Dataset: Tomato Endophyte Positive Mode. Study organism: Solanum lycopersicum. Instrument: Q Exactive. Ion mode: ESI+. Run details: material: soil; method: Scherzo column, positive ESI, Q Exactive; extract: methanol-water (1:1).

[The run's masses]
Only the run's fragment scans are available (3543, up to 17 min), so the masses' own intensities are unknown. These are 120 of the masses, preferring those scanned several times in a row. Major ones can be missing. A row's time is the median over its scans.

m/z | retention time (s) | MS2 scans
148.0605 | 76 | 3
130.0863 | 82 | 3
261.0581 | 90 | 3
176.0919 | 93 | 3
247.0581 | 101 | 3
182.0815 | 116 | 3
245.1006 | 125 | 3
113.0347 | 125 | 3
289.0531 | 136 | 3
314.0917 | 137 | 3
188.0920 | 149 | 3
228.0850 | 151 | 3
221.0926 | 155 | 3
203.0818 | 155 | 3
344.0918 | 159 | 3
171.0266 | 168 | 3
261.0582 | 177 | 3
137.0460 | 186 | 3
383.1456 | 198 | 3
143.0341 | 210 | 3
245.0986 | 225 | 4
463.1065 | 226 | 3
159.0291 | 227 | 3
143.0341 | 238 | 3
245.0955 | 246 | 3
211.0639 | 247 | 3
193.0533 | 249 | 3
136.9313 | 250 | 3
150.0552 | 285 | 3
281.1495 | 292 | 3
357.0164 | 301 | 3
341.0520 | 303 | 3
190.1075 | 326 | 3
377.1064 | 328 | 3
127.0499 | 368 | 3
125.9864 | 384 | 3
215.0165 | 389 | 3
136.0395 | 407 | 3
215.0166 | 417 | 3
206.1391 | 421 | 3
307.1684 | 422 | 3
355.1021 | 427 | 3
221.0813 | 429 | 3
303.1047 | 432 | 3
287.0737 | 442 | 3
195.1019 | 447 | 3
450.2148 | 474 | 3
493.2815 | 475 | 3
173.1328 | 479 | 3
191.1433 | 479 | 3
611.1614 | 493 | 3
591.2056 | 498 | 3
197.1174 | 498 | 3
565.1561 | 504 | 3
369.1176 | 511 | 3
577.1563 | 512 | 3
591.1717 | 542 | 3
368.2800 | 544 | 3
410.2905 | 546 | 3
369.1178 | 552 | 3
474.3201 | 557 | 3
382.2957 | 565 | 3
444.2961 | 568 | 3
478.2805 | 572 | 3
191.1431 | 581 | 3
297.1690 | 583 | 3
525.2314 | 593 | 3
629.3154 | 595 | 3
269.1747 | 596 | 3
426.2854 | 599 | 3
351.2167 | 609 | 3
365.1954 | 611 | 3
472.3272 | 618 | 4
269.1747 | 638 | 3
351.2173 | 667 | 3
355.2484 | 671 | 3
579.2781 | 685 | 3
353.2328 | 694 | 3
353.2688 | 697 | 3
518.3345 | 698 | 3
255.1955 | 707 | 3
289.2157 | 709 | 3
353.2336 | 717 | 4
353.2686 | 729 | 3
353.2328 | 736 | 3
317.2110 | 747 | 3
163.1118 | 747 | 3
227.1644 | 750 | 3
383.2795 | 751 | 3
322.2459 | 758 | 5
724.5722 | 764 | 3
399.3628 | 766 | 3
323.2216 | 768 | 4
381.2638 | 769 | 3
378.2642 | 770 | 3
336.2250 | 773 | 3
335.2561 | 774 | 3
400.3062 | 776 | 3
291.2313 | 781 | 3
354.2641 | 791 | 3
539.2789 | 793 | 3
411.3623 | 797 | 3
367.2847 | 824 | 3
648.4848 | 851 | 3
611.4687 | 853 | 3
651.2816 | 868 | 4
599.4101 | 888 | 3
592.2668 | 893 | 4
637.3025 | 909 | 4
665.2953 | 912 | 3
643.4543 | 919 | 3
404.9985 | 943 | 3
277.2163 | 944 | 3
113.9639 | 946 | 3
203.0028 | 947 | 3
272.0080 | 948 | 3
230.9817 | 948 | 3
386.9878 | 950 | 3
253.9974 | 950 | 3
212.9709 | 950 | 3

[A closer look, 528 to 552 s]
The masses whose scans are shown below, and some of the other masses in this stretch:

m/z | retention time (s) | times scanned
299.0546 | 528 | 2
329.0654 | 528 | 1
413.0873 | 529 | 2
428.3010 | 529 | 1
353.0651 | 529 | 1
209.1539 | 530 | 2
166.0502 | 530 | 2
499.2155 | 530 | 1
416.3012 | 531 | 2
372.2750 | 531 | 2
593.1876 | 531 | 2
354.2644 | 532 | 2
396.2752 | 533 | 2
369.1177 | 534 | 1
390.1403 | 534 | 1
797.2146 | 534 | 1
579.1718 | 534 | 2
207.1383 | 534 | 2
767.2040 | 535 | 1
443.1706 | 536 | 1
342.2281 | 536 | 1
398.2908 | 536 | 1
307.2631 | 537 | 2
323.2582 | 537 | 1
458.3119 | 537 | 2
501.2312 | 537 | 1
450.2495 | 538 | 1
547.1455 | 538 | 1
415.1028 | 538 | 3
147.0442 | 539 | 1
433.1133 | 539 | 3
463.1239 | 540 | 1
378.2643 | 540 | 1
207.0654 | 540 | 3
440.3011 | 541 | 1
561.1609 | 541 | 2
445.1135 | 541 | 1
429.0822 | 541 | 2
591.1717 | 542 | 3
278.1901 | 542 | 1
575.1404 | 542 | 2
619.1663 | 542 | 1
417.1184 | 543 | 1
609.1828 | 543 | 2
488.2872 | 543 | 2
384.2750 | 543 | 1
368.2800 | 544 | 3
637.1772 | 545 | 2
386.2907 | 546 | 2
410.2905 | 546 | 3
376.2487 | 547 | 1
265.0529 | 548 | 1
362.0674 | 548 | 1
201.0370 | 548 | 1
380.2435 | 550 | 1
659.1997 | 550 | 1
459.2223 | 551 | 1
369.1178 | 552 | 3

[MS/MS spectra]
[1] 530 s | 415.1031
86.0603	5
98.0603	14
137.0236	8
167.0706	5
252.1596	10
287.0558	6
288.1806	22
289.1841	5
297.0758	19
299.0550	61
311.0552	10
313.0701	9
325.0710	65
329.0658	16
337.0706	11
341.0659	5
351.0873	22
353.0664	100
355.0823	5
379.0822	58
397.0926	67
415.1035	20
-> C21H19O9+; most likely C21H18O9 as [M+H]+. No structure assigned. Estimated probability 0.80.
Peak formulas, by exact mass:
137.0236 = C7H5O3+
167.0706 = C9H11O3+
287.0558 = C15H11O6+
297.0758 = C17H13O5+
299.0550 = C16H11O6+
311.0552 = C17H11O6+
313.0701 = C17H13O6+
325.0710 = C18H13O6+
329.0658 = C17H13O7+
337.0706 = C19H13O6+
341.0659 = C18H13O7+
351.0873 = C20H15O6+
353.0664 = C19H13O7+
355.0823 = C19H15O7+
379.0822 = C21H15O7+
397.0926 = C21H17O8+
415.1035 = C21H19O9+ precursor

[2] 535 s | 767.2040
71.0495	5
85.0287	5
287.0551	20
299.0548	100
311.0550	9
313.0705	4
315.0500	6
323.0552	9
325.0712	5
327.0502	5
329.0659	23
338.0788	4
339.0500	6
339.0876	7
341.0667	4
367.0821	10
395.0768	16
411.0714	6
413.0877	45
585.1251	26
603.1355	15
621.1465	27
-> C34H39O20+; most likely C34H38O20 as [M+H]+. No structure assigned. Estimated probability 0.94.
Peak formulas, by exact mass:
71.0495 = C4H7O+
85.0287 = C4H5O2+
287.0551 = C15H11O6+
299.0548 = C16H11O6+
311.0550 = C17H11O6+
313.0705 = C17H13O6+
315.0500 = C16H11O7+
323.0552 = C18H11O6+
325.0712 = C18H13O6+
327.0502 = C17H11O7+
329.0659 = C17H13O7+
339.0500 = C18H11O7+
339.0876 = C19H15O6+
341.0667 = C18H13O7+
367.0821 = C20H15O7+
395.0768 = C21H15O8+
411.0714 = C21H15O9+
413.0877 = C21H17O9+
585.1251 = C28H25O14+
603.1355 = C28H27O15+
621.1465 = C28H29O16+

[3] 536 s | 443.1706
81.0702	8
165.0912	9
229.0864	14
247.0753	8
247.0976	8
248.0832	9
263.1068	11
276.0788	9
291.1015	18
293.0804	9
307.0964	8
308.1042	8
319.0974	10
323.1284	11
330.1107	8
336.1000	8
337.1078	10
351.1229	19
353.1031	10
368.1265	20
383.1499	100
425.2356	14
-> Composition C24H27O8+; not identified further. Estimated probability 0.93.
Peak formulas, by exact mass:
81.0702 = C6H9+
165.0912 = C10H13O2+
229.0864 = C14H13O3+
247.0753 = C17H11O2+
247.0976 = C14H15O4+
263.1068 = C18H15O2+
291.1015 = C19H15O3+
293.0804 = C18H13O4+
307.0964 = C19H15O4+
323.1284 = C20H19O4+
337.1078 = C20H17O5+
351.1229 = C21H19O5+
353.1031 = C20H17O6+
368.1265 = C21H20O6+•
383.1499 = C22H23O6+

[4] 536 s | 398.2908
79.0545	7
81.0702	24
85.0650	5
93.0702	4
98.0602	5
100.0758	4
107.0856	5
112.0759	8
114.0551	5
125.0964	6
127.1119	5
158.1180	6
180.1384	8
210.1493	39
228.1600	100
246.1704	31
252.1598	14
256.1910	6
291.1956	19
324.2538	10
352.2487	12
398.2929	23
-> Ion formula probably C22H40NO5+. Estimated probability 0.59.
Peak formulas, by exact mass:
79.0545 = C6H7+
81.0702 = C6H9+
85.0650 = C5H9O+
93.0702 = C7H9+
98.0602 = C5H8NO+
107.0856 = C8H11+
112.0759 = C6H10NO+
114.0551 = C5H8NO2+
125.0964 = C8H13O+
127.1119 = C8H15O+
158.1180 = C8H16NO2+
180.1384 = C11H18NO+
210.1493 = C12H20NO2+
228.1600 = C12H22NO3+
246.1704 = C12H24NO4+
252.1598 = C14H22NO3+
256.1910 = C14H26NO3+
324.2538 = C19H34NO3+
352.2487 = C20H34NO4+
398.2929 = C22H40NO5+ precursor

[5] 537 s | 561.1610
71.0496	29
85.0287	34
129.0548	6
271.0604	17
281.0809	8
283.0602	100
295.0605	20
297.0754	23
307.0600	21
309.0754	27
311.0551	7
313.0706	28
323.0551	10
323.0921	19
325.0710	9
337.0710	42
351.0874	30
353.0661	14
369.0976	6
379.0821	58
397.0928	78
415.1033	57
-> [M+H]+ of C27H28O13; probably cassiaoccidentalin A, CC1OC(c2c(O)cc3oc(-c4ccc(O)cc4)cc(=O)c3c2O)C(OC2OC(C)C(O)C(O)C2O)C(=O)C1O or a near isomer. Estimated probability 0.90.
Candidates for C27H28O13 [M+H]+, with the chance of each:
cassiaoccidentalin A, CC1OC(c2c(O)cc3oc(-c4ccc(O)cc4)cc(=O)c3c2O)C(OC2OC(C)C(O)C(O)C2O)C(=O)C1O 16%
CC1OC(c2c(O)cc(O)c3c(=O)cc(-c4ccc(O)cc4)oc23)C(OC2OC(C)C(O)C(O)C2O)C(=O)C1O 4%
not listed 80%
Peak formulas, by exact mass:
71.0496 = C4H7O+
85.0287 = C4H5O2+
129.0548 = C6H9O3+
271.0604 = C15H11O5+
281.0809 = C17H13O4+
283.0602 = C16H11O5+
295.0605 = C17H11O5+
297.0754 = C17H13O5+
307.0600 = C18H11O5+
309.0754 = C18H13O5+
311.0551 = C17H11O6+
313.0706 = C17H13O6+
323.0551 = C18H11O6+
323.0921 = C19H15O5+
325.0710 = C18H13O6+
337.0710 = C19H13O6+
351.0874 = C20H15O6+
353.0661 = C19H13O7+
369.0976 = C20H17O7+
379.0821 = C21H15O7+
397.0928 = C21H17O8+
415.1033 = C21H19O9+

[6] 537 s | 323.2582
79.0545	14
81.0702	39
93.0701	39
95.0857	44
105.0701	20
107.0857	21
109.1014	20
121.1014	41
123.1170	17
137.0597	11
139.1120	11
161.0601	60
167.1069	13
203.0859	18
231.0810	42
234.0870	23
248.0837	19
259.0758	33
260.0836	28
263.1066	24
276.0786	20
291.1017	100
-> C20H35O3+; most likely C20H34O3 as [M+H]+. No structure assigned.

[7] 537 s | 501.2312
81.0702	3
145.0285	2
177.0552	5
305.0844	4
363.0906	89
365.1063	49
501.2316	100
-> C22H38NaO11+; most likely C22H38O11 as [M+Na]+. No structure assigned. Estimated probability 0.99.
Candidates for C22H38O11 [M+Na]+, with the chance of each:
C=CC(C)(CCC=C(C)C)OC1OC(COC2OC(CO)C(O)C(O)C2O)C(O)C(O)C1O (in silico) 15%
C=CC(C)(CCC=C(C)C)OC1OC(CO)C(OC2OC(CO)C(O)C(O)C2O)C(O)C1O 7%
Jasminoside N, CC(C)=CCCC(C)=CCOC1OC(COC2OC(CO)C(O)C(O)C2O)C(O)C(O)C1O 5%
not listed 73%
Peak formulas, by exact mass:
177.0552 = C10H9O3+
305.0844 = C10H18NaO9+
363.0906 = C12H20NaO11+
365.1063 = C12H22NaO11+
501.2316 = C22H38NaO11+ precursor

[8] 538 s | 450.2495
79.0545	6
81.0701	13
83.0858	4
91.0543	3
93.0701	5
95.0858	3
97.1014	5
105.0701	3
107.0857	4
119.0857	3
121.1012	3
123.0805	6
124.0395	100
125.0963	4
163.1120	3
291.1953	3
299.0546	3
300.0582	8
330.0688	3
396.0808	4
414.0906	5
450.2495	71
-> Ion formula probably C24H36NO7+. Estimated probability 0.53.
Peak formulas, by exact mass:
79.0545 = C6H7+
81.0701 = C6H9+
93.0701 = C7H9+
97.1014 = C7H13+
107.0857 = C8H11+
123.0805 = C8H11O+
124.0395 = C6H6NO2+
450.2495 = C24H36NO7+ precursor

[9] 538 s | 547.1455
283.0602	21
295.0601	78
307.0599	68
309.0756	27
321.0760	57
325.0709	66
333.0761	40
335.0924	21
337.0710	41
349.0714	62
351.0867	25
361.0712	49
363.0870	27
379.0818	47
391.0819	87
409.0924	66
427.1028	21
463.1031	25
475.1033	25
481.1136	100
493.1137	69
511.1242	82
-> Composition C26H27O13+; not identified further. Estimated probability 1.00.
Candidates for C26H28O14 [M+H-H2O]+, with the chance of each:
Schaftoside, O=c1cc(-c2ccc(O)cc2)oc2c(C3OCC(O)C(O)C3O)c(O)c(C3OC(CO)C(O)C(O)C3O)c(O)c12 15%
Isoschaftoside, O=c1cc(-c2ccc(O)cc2)oc2c(C3OC(CO)C(O)C(O)C3O)c(O)c(C3OCC(O)C(O)C3O)c(O)c12 6%
Apigenin 6-C-glucoside 8-C-arabinoside, O=c1cc(-c2ccc(O)cc2)oc2c(C3OC(CO)C(O)C3O)c(O)c(C3OC(CO)C(O)C(O)C3O)c(O)c12 4%
not listed 75%
Peak formulas, by exact mass:
283.0602 = C16H11O5+
295.0601 = C17H11O5+
307.0599 = C18H11O5+
309.0756 = C18H13O5+
321.0760 = C19H13O5+
325.0709 = C18H13O6+
333.0761 = C20H13O5+
335.0924 = C20H15O5+
337.0710 = C19H13O6+
349.0714 = C20H13O6+
351.0867 = C20H15O6+
363.0870 = C21H15O6+
379.0818 = C21H15O7+
409.0924 = C22H17O8+
427.1028 = C22H19O9+
463.1031 = C25H19O9+
475.1033 = C26H19O9+
481.1136 = C25H21O10+
493.1137 = C26H21O10+
511.1242 = C26H23O11+

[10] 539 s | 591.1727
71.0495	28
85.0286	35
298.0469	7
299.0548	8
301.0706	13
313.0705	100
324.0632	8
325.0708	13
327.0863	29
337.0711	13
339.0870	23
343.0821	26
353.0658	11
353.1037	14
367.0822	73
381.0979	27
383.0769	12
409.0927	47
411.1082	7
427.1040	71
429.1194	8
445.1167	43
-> C28H31O14+; most likely C28H30O14 as [M+H]+. No structure assigned. Estimated probability 0.82.
Peak formulas, by exact mass:
71.0495 = C4H7O+
85.0286 = C4H5O2+
299.0548 = C16H11O6+
301.0706 = C16H13O6+
313.0705 = C17H13O6+
325.0708 = C18H13O6+
327.0863 = C18H15O6+
337.0711 = C19H13O6+
339.0870 = C19H15O6+
343.0821 = C18H15O7+
353.0658 = C19H13O7+
353.1037 = C20H17O6+
367.0822 = C20H15O7+
381.0979 = C21H17O7+
383.0769 = C20H15O8+
409.0927 = C22H17O8+
411.1082 = C22H19O8+
427.1040 = C22H19O9+
429.1194 = C22H21O9+

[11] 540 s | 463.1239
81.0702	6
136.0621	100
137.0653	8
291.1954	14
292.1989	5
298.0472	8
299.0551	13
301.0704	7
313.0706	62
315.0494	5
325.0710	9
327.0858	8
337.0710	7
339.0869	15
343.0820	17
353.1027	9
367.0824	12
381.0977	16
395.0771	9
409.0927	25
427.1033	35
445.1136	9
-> Composition C22H23O11+; not identified further. Estimated probability 1.00.
Peak formulas, by exact mass:
81.0702 = C6H9+
299.0551 = C16H11O6+
301.0704 = C16H13O6+
313.0706 = C17H13O6+
315.0494 = C16H11O7+
325.0710 = C18H13O6+
327.0858 = C18H15O6+
337.0710 = C19H13O6+
339.0869 = C19H15O6+
343.0820 = C18H15O7+
353.1027 = C20H17O6+
367.0824 = C20H15O7+
381.0977 = C21H17O7+
395.0771 = C21H15O8+
409.0927 = C22H17O8+
427.1033 = C22H19O9+
445.1136 = C22H21O10+

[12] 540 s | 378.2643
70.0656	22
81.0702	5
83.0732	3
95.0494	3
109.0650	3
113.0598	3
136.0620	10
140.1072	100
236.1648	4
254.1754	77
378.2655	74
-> Ion formula probably C22H36NO4+. Estimated probability 0.73.
Peak formulas, by exact mass:
70.0656 = C4H8N+
81.0702 = C6H9+
140.1072 = C8H14NO+
254.1754 = C14H24NO3+
378.2655 = C22H36NO4+ precursor

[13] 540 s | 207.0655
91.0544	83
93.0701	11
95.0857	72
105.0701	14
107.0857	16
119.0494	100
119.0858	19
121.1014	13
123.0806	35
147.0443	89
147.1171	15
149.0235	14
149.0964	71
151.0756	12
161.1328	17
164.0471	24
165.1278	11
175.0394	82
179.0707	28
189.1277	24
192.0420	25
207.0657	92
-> [M+H-H2O]+ of C11H12O5; probably Sinapic acid, COc1cc(C=CC(=O)O)cc(OC)c1O or a near isomer. Estimated probability 0.81.
Candidates for C11H12O5 [M+H-H2O]+, with the chance of each:
Sinapic acid, COc1cc(C=CC(=O)O)cc(OC)c1O 23%
3-(3-hydroxy-4,5-dimethoxyphenyl)prop-2-enoic acid, COc1cc(C=CC(=O)O)cc(O)c1OC 6%
3-(4-hydroxy-2,5-dimethoxyphenyl)prop-2-enoic acid, COc1cc(C=CC(=O)O)c(OC)cc1O 5%
3-(3-hydroxy-2,4-dimethoxyphenyl)prop-2-enoic acid, COc1ccc(C=CC(=O)O)c(OC)c1O 4%
3-(2-hydroxy-3,4-dimethoxyphenyl)prop-2-enoic acid, COc1ccc(C=CC(=O)O)c(O)c1OC 3%
not listed 59%
Peak formulas, by exact mass:
91.0544 = C7H7+
93.0701 = C7H9+
105.0701 = C8H9+
107.0857 = C8H11+
119.0494 = C8H7O+
119.0858 = C9H11+
123.0806 = C8H11O+
147.0443 = C9H7O2+
149.0235 = C8H5O3+
151.0756 = C9H11O2+
164.0471 = C9H8O3+•
175.0394 = C10H7O3+
179.0707 = C10H11O3+
192.0420 = C10H8O4+•
207.0657 = C11H11O4+ precursor

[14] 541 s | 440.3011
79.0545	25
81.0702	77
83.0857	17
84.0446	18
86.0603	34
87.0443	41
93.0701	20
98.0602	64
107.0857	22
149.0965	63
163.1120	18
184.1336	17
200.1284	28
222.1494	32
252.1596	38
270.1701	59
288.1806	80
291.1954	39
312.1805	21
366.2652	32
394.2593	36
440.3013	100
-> Composition C24H42NO6+; not identified further. Estimated probability 0.96.
Peak formulas, by exact mass:
79.0545 = C6H7+
81.0702 = C6H9+
83.0857 = C6H11+
84.0446 = C4H6NO+
86.0603 = C4H8NO+
87.0443 = C4H7O2+
93.0701 = C7H9+
98.0602 = C5H8NO+
107.0857 = C8H11+
149.0965 = C10H13O+
163.1120 = C11H15O+
184.1336 = C10H18NO2+
200.1284 = C10H18NO3+
222.1494 = C13H20NO2+
252.1596 = C14H22NO3+
270.1701 = C14H24NO4+
288.1806 = C14H26NO5+
291.1954 = C18H27O3+
312.1805 = C16H26NO5+
366.2652 = C21H36NO4+
394.2593 = C22H36NO5+
440.3013 = C24H42NO6+ precursor

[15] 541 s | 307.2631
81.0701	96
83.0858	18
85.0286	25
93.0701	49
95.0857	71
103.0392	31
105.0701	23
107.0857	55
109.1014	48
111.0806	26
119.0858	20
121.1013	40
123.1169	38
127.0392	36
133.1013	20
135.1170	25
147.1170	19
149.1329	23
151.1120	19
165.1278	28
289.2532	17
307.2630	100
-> Composition C20H35O2+; not identified further. Estimated probability 1.00.
Peak formulas, by exact mass:
81.0701 = C6H9+
83.0858 = C6H11+
85.0286 = C4H5O2+
93.0701 = C7H9+
95.0857 = C7H11+
105.0701 = C8H9+
107.0857 = C8H11+
109.1014 = C8H13+
111.0806 = C7H11O+
119.0858 = C9H11+
121.1013 = C9H13+
123.1169 = C9H15+
133.1013 = C10H13+
135.1170 = C10H15+
147.1170 = C11H15+
149.1329 = C11H17+
151.1120 = C10H15O+
165.1278 = C11H17O+
289.2532 = C20H33O+
307.2630 = C20H35O2+ precursor

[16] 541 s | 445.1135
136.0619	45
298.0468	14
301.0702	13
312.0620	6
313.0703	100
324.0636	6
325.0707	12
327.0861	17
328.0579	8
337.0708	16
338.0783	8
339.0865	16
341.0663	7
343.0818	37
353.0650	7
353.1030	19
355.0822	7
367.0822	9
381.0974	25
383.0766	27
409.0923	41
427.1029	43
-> C22H21O10+; most likely C22H20O10 as [M+H]+. No structure assigned. Estimated probability 0.74.
Peak formulas, by exact mass:
298.0468 = C16H10O6+•
301.0702 = C16H13O6+
313.0703 = C17H13O6+
325.0707 = C18H13O6+
327.0861 = C18H15O6+
337.0708 = C19H13O6+
339.0865 = C19H15O6+
341.0663 = C18H13O7+
343.0818 = C18H15O7+
353.0650 = C19H13O7+
353.1030 = C20H17O6+
355.0822 = C19H15O7+
367.0822 = C20H15O7+
381.0974 = C21H17O7+
383.0766 = C20H15O8+
409.0923 = C22H17O8+
427.1029 = C22H19O9+

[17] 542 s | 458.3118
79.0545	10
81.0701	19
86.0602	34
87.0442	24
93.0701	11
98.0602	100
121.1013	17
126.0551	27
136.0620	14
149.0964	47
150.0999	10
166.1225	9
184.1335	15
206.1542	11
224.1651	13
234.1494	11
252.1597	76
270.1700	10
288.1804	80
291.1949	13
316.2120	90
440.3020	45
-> Composition C24H44NO7+; not identified further. Estimated probability 0.95.
Peak formulas, by exact mass:
79.0545 = C6H7+
81.0701 = C6H9+
86.0602 = C4H8NO+
87.0442 = C4H7O2+
93.0701 = C7H9+
98.0602 = C5H8NO+
121.1013 = C9H13+
126.0551 = C6H8NO2+
149.0964 = C10H13O+
166.1225 = C10H16NO+
184.1335 = C10H18NO2+
206.1542 = C13H20NO+
224.1651 = C13H22NO2+
234.1494 = C14H20NO2+
252.1597 = C14H22NO3+
270.1700 = C14H24NO4+
288.1804 = C14H26NO5+
316.2120 = C16H30NO5+
440.3020 = C24H42NO6+

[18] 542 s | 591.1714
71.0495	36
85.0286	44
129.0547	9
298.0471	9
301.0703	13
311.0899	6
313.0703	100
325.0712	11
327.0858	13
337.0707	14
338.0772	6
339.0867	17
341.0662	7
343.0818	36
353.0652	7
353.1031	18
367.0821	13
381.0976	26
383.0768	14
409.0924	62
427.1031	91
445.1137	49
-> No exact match. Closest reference: a known compound, CC1OC(c2c(O)cc3oc(-c4ccc(O)cc4)cc(=O)c3c2O)C(OC2OC(C)C(O)C(O)C2O)C(O)C1=O ([M+H]+ 561.1603), shifted by +30.0106 (+CH2O). So [M+H]+ of C28H30O14. Treat the relationship as a lead only.
Peak formulas, by exact mass:
71.0495 = C4H7O+
85.0286 = C4H5O2+
129.0547 = C6H9O3+
301.0703 = C16H13O6+
313.0703 = C17H13O6+
325.0712 = C18H13O6+
327.0858 = C18H15O6+
337.0707 = C19H13O6+
339.0867 = C19H15O6+
341.0662 = C18H13O7+
343.0818 = C18H15O7+
353.0652 = C19H13O7+
353.1031 = C20H17O6+
381.0976 = C21H17O7+
383.0768 = C20H15O8+
409.0924 = C22H17O8+
427.1031 = C22H19O9+
445.1137 = C22H21O10+

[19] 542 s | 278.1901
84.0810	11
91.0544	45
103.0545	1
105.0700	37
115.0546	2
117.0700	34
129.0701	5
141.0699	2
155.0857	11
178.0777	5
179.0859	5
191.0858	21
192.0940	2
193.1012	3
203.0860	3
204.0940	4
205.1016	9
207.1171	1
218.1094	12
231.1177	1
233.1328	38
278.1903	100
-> C20H23N, seen as [M+H]+. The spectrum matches Amitriptyline, C1Cc2ccccc2C(=CCCN(C)C)c2ccccc21 (MSI level 2).
Peak formulas, by exact mass:
84.0810 = C5H10N+
91.0544 = C7H7+ benzyl/tropylium
103.0545 = C8H7+
105.0700 = C8H9+
115.0546 = C9H7+
117.0700 = C9H9+
129.0701 = C10H9+
141.0699 = C11H9+
155.0857 = C12H11+
178.0777 = C14H10+•
179.0859 = C14H11+
191.0858 = C15H11+
193.1012 = C15H13+
205.1016 = C16H13+ (piece *C=C1c2ccccc2CCc2ccccc21)
207.1171 = C16H15+ (piece *C=C1c2ccccc2CCc2ccccc21)
218.1094 = C17H14+•
233.1328 = C18H17+
278.1903 = C20H24N+ precursor

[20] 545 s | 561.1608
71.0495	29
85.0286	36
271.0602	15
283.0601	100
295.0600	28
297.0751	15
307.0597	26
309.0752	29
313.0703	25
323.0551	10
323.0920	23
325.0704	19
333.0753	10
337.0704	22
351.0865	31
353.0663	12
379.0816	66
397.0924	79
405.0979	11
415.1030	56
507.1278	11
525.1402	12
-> [M+H]+ of C27H28O13; probably cassiaoccidentalin A, CC1OC(c2c(O)cc3oc(-c4ccc(O)cc4)cc(=O)c3c2O)C(OC2OC(C)C(O)C(O)C2O)C(=O)C1O or a near isomer. Estimated probability 0.88.
Candidates for C27H28O13 [M+H]+, with the chance of each:
cassiaoccidentalin A, CC1OC(c2c(O)cc3oc(-c4ccc(O)cc4)cc(=O)c3c2O)C(OC2OC(C)C(O)C(O)C2O)C(=O)C1O 16%
CC1OC(c2c(O)cc(O)c3c(=O)cc(-c4ccc(O)cc4)oc23)C(OC2OC(C)C(O)C(O)C2O)C(=O)C1O 4%
not listed 80%
Peak formulas, by exact mass:
71.0495 = C4H7O+
85.0286 = C4H5O2+
271.0602 = C15H11O5+
283.0601 = C16H11O5+
295.0600 = C17H11O5+
297.0751 = C17H13O5+
307.0597 = C18H11O5+
309.0752 = C18H13O5+
313.0703 = C17H13O6+
323.0551 = C18H11O6+
323.0920 = C19H15O5+
325.0704 = C18H13O6+
333.0753 = C20H13O5+
337.0704 = C19H13O6+
351.0865 = C20H15O6+
353.0663 = C19H13O7+
379.0816 = C21H15O7+
397.0924 = C21H17O8+
415.1030 = C21H19O9+
507.1278 = C27H23O10+
525.1402 = C27H25O11+

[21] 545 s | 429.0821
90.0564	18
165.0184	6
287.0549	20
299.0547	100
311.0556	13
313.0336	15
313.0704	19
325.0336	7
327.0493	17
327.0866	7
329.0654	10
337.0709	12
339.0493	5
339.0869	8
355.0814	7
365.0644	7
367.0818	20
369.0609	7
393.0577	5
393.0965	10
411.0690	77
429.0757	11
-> C21H17O10+; most likely C21H16O10 as [M+H]+. No structure assigned. Estimated probability 0.92. Class: Flavonoids.
Peak formulas, by exact mass:
165.0184 = C8H5O4+
287.0549 = C15H11O6+
299.0547 = C16H11O6+
311.0556 = C17H11O6+
313.0336 = C16H9O7+
313.0704 = C17H13O6+
325.0336 = C17H9O7+
327.0493 = C17H11O7+
327.0866 = C18H15O6+
329.0654 = C17H13O7+
337.0709 = C19H13O6+
339.0493 = C18H11O7+
339.0869 = C19H15O6+
355.0814 = C19H15O7+
365.0644 = C20H13O7+
367.0818 = C20H15O7+
369.0609 = C19H13O8+

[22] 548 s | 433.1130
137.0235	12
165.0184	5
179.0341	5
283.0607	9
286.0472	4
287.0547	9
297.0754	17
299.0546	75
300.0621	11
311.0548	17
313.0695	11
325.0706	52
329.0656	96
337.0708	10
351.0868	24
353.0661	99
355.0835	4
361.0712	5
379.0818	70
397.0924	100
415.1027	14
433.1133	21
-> Level 3: related to the [M+H-H2O]+ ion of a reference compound, O=C1c2c(O)cc(O)cc2OC(c2ccc(O)c(OC3OC(CO)C(O)C(O)C3O)c2)C1O, with -O (-15.9949 Da). Ion formula C21H21O10+. The formula is firmer than the structure.
Peak formulas, by exact mass:
137.0235 = C7H5O3+
165.0184 = C8H5O4+
179.0341 = C9H7O4+
283.0607 = C16H11O5+
287.0547 = C15H11O6+
297.0754 = C17H13O5+
299.0546 = C16H11O6+
300.0621 = C16H12O6+•
311.0548 = C17H11O6+
313.0695 = C17H13O6+
325.0706 = C18H13O6+
329.0656 = C17H13O7+
337.0708 = C19H13O6+
351.0868 = C20H15O6+
353.0661 = C19H13O7+
361.0712 = C21H13O6+
379.0818 = C21H15O7+
397.0924 = C21H17O8+
415.1027 = C21H19O9+
433.1133 = C21H21O10+ precursor

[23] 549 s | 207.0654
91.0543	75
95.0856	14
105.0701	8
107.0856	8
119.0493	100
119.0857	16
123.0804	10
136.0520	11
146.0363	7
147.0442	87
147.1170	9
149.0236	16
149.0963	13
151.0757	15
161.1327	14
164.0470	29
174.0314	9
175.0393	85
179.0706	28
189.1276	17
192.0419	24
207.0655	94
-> Composition C11H11O4+; not identified further. Estimated probability 1.00. Class: Cinnamic acids and derivatives.
Peak formulas, by exact mass:
91.0543 = C7H7+
105.0701 = C8H9+
107.0856 = C8H11+
119.0493 = C8H7O+
119.0857 = C9H11+
123.0804 = C8H11O+
136.0520 = C8H8O2+•
147.0442 = C9H7O2+
149.0236 = C8H5O3+
151.0757 = C9H11O2+
164.0470 = C9H8O3+•
175.0393 = C10H7O3+
179.0706 = C10H11O3+
192.0419 = C10H8O4+•
207.0655 = C11H11O4+ precursor

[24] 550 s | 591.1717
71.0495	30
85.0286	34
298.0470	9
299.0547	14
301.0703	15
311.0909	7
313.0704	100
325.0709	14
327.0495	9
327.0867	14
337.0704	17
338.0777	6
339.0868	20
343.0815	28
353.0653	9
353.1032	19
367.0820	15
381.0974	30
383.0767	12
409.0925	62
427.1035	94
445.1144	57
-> Level 3: related to the [M+H]+ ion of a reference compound, CC1OC(c2c(O)cc3oc(-c4ccc(O)cc4)cc(=O)c3c2O)C(OC2OC(C)C(O)C(O)C2O)C(O)C1=O, with +CH2O (+30.0106 Da). Likely C28H30O14, observed as [M+H]+. The formula is firmer than the structure.
Peak formulas, by exact mass:
71.0495 = C4H7O+
85.0286 = C4H5O2+
299.0547 = C16H11O6+
301.0703 = C16H13O6+
311.0909 = C18H15O5+
313.0704 = C17H13O6+
325.0709 = C18H13O6+
327.0495 = C17H11O7+
327.0867 = C18H15O6+
337.0704 = C19H13O6+
339.0868 = C19H15O6+
343.0815 = C18H15O7+
353.0653 = C19H13O7+
353.1032 = C20H17O6+
381.0974 = C21H17O7+
383.0767 = C20H15O8+
409.0925 = C22H17O8+
427.1035 = C22H19O9+
445.1144 = C22H21O10+

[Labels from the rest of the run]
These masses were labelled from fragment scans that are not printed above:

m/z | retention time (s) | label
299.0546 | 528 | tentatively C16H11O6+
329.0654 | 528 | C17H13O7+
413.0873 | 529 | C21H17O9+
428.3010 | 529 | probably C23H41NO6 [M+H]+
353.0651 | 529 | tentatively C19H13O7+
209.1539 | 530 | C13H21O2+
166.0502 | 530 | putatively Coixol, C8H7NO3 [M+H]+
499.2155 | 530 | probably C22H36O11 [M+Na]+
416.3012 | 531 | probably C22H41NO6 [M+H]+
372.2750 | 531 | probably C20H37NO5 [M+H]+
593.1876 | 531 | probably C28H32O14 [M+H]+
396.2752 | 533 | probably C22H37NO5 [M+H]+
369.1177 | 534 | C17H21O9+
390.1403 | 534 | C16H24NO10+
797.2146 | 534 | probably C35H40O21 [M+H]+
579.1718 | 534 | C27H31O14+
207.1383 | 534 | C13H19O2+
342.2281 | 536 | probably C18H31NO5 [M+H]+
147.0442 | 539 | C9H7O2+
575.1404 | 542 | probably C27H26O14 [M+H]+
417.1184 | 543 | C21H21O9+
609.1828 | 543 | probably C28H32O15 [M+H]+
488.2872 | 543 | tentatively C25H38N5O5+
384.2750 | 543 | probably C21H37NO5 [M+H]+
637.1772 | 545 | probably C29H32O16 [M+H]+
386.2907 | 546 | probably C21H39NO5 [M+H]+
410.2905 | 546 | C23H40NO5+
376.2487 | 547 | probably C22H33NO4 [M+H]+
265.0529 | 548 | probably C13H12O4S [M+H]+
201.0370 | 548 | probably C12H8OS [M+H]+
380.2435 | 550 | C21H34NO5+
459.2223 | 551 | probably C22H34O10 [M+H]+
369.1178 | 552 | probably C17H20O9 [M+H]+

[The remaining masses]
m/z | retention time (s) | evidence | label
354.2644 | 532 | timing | probably [M+H-H2O]+ of the molecule that gives 372.2750 (C20H37NO5)
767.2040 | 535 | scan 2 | probably C34H38O20 [M+H]+
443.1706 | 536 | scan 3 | C24H27O8+
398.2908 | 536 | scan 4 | tentatively C22H40NO5+
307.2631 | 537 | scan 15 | C20H35O2+
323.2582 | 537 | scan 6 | probably C20H34O3 [M+H]+
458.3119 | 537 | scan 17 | C24H44NO7+
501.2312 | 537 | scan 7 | probably C22H38O11 [M+Na]+
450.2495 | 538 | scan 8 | tentatively C24H36NO7+
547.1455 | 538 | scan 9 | C26H27O13+
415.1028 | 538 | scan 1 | probably C21H18O9 [M+H]+
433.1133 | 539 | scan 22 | C21H21O10+
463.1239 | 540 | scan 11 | C22H23O11+
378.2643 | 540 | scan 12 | tentatively C22H36NO4+
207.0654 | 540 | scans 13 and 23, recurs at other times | likely Sinapic acid or an isomer, C11H12O5 [M+H-H2O]+ (perhaps background, or a peak's tail)
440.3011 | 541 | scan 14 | C24H42NO6+
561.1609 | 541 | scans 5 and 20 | likely cassiaoccidentalin A or an isomer, C27H28O13 [M+H]+
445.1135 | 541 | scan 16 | probably C22H20O10 [M+H]+
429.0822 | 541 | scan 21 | probably C21H16O10 [M+H]+
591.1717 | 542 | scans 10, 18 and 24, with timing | probably [M+H-H2O]+ of the molecule that gives 609.1828 (C28H32O15)
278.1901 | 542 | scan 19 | putatively Amitriptyline, C20H23N [M+H]+
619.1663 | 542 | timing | probably [M+H-H2O]+ of the molecule that gives 637.1772 (C29H32O16)
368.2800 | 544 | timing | probably [M+H-H2O]+ of the molecule that gives 386.2907 (C21H39NO5)
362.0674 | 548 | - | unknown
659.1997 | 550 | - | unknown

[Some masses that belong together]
- At 531 s, 2 masses probably come from one molecule, C20H37NO5: 372.2750 [M+H]+ and 354.2644 [M+H-H2O]+.
- At 543 s, 2 masses probably come from one molecule, C28H32O15: 609.1828 [M+H]+ and 591.1717 [M+H-H2O]+.
- At 545 s, 2 masses probably come from one molecule, C29H32O16: 637.1772 [M+H]+ and 619.1663 [M+H-H2O]+.
- At 546 s, 2 masses probably come from one molecule, C21H39NO5: 386.2907 [M+H]+ and 368.2800 [M+H-H2O]+.